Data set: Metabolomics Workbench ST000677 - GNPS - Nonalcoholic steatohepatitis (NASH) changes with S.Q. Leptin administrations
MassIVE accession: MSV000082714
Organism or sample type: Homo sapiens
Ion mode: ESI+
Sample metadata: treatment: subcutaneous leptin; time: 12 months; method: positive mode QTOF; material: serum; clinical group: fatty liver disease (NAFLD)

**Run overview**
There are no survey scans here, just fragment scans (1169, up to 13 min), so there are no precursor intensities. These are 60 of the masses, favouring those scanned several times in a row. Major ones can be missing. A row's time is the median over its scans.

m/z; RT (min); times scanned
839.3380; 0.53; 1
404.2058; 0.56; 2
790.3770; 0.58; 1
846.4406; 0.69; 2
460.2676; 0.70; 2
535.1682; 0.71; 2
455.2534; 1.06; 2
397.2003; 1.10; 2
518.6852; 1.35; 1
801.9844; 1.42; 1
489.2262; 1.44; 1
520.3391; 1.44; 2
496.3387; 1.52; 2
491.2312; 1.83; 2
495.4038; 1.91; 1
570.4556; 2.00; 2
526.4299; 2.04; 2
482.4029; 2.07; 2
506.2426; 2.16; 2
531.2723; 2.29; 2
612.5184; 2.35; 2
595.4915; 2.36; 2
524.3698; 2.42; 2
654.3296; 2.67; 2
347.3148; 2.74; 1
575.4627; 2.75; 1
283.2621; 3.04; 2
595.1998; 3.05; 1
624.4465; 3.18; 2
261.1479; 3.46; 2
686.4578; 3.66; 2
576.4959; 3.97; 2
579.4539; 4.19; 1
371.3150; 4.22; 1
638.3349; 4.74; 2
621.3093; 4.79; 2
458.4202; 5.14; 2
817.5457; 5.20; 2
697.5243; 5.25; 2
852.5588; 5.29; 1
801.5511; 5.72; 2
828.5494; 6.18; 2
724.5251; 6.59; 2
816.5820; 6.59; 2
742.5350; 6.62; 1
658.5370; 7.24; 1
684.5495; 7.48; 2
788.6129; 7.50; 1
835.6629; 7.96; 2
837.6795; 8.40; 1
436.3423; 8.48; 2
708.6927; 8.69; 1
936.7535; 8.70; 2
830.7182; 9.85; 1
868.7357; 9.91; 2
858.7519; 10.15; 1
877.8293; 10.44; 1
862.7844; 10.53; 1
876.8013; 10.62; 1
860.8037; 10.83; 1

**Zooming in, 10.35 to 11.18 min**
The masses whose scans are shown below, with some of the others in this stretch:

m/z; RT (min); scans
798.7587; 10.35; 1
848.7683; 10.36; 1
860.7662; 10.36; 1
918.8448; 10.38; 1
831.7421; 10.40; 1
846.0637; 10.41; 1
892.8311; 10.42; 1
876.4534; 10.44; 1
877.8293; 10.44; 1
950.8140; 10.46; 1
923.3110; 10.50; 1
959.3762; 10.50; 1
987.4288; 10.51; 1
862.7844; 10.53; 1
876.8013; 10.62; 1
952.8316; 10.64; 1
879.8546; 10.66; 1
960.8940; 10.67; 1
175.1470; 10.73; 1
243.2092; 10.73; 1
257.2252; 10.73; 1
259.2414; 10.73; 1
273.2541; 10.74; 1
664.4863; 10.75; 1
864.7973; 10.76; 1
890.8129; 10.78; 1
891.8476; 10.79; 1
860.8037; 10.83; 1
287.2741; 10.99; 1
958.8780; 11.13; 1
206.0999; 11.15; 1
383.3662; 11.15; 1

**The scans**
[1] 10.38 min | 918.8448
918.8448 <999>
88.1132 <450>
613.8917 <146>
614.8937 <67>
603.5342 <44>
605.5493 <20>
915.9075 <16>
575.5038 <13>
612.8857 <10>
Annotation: Best ion formula, uncertain: C58H112NO6+.

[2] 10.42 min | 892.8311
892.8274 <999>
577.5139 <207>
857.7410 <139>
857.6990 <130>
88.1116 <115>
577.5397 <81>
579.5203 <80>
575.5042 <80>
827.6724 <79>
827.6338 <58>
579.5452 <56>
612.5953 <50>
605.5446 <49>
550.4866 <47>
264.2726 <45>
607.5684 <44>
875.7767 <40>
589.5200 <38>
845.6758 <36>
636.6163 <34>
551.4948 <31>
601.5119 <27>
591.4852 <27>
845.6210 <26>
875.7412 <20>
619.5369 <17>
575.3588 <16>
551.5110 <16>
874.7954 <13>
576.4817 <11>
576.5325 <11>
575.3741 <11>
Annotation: Composition C56H110NO6+; not identified further.

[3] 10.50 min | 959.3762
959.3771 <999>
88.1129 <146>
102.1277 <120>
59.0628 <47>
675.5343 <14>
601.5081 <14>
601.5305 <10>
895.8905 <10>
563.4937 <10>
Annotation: Fragments with one fitting formula: 102.1277 C6H16N+, 88.1129 C5H14N+.

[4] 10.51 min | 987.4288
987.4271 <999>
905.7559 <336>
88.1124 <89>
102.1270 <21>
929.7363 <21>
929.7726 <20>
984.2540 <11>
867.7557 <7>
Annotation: Fragments with one fitting formula: 102.1270 C6H16N+, 88.1124 C5H14N+.

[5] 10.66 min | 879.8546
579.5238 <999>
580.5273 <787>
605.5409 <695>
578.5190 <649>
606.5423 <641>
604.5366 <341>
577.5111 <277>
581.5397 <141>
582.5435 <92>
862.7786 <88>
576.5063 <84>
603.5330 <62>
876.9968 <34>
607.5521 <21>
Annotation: Best ion formula, uncertain: C56H112NO5+. The selected precursor is its M+1 isotope peak.

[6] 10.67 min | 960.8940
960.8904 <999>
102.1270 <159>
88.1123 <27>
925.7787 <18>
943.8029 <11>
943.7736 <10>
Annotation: Best ion formula, uncertain: C61H118NO6+. Estimated probability 0.83.

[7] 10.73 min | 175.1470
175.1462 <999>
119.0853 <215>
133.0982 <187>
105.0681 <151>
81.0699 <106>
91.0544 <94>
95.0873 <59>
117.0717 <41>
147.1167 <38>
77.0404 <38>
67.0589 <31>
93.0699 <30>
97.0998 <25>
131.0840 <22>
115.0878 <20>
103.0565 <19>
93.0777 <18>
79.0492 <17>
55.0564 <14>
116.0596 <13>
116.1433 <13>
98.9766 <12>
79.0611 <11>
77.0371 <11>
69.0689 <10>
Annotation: Precursor loses C2H4 to 147.1167, C4H8 to 119.0853, C6H6 to 97.0998. Fragments with one fitting formula: 147.1167 C11H15+, 119.0853 C9H11+, 93.0699 C7H9+, 91.0544 C7H7+, 81.0699 C6H9+.

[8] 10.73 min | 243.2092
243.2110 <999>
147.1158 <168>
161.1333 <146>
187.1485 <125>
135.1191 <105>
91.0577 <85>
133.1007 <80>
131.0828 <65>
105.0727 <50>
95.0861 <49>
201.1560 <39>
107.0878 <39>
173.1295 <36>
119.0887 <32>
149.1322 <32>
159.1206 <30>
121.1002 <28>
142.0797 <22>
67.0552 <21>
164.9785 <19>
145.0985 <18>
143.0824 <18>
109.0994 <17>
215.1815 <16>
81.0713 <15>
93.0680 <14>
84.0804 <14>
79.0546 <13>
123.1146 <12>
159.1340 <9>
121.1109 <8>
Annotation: Tentative formulas, best first: C18H27+ 0.41. Fragments with one fitting formula: 149.1322 C11H17+, 147.1158 C11H15+, 133.1007 C10H13+, 95.0861 C7H11+, 79.0546 C6H7+, 67.0552 C5H7+.

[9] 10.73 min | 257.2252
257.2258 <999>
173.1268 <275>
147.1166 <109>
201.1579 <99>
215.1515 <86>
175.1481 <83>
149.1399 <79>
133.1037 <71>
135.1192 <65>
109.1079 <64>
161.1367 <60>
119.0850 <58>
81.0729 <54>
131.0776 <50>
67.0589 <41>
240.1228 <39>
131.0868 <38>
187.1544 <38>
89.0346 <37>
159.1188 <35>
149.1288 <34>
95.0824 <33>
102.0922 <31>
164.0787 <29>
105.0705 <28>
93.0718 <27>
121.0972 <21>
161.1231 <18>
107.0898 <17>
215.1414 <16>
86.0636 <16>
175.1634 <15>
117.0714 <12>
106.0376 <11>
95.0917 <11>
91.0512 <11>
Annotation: Composition C19H29+; not identified further. A better scan would help confirm this.

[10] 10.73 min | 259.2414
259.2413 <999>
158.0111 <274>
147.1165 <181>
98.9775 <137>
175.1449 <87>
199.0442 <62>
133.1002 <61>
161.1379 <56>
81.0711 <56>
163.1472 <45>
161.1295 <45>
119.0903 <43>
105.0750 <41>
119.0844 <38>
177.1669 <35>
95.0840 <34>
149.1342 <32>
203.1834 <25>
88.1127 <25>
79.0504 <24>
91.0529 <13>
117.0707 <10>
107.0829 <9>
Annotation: Fragments with one fitting formula: 163.1472 C12H19+, 147.1165 C11H15+.

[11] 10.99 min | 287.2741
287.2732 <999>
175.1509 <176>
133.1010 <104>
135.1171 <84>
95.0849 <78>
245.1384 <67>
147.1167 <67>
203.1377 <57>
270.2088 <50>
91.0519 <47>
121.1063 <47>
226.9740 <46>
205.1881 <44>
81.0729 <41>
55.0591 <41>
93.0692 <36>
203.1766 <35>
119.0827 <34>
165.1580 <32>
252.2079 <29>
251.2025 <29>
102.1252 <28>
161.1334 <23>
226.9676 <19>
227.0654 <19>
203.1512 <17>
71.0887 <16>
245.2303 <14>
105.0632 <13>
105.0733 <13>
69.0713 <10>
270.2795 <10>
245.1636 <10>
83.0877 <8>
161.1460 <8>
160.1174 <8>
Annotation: Fragments with one fitting formula: 147.1167 C11H15+, 135.1171 C10H15+, 133.1010 C10H13+, 95.0849 C7H11+, 93.0692 C7H9+.

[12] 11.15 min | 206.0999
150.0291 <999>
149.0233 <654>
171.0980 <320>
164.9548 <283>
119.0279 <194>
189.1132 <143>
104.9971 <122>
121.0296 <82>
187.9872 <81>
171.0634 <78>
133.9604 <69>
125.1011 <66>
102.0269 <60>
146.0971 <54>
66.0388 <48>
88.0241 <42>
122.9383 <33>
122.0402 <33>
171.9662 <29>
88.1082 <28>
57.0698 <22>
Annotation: Fragments with one fitting formula: 146.0971 C10H12N+.

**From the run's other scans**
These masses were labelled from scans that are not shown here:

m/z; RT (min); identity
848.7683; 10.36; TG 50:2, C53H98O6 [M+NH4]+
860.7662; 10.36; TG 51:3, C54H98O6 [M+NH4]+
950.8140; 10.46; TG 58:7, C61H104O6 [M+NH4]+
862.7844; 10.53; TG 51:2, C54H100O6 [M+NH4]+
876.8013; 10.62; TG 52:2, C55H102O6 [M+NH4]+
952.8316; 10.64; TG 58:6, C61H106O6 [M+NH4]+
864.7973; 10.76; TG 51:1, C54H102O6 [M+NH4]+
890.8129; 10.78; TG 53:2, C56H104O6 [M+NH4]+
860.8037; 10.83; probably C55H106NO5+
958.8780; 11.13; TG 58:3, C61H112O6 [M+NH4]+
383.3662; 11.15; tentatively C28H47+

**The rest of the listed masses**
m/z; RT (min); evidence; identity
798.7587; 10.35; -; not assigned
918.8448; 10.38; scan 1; tentatively C58H112NO6+
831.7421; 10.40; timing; probably [M+H]+ of the molecule that gives 848.7683 (TG 50:2)
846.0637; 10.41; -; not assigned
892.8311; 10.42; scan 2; probably C56H110NO6+
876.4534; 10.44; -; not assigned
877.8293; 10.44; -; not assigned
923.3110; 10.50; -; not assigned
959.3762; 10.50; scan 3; not assigned
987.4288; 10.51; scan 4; not assigned
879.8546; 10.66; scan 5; perhaps an isotope peak of C56H112NO5+
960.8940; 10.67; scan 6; tentatively C61H118NO6+
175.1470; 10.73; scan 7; not assigned
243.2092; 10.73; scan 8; not assigned
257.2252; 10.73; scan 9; probably C19H29+
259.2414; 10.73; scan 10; not assigned
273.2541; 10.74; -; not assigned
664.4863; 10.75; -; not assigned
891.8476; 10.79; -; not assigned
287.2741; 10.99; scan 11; not assigned
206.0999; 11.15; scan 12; not assigned

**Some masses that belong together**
- At 10.36 min, 2 masses probably come from one molecule, TG 50:2 (C53H98O6): 848.7683 [M+NH4]+ and 831.7421 [M+H]+.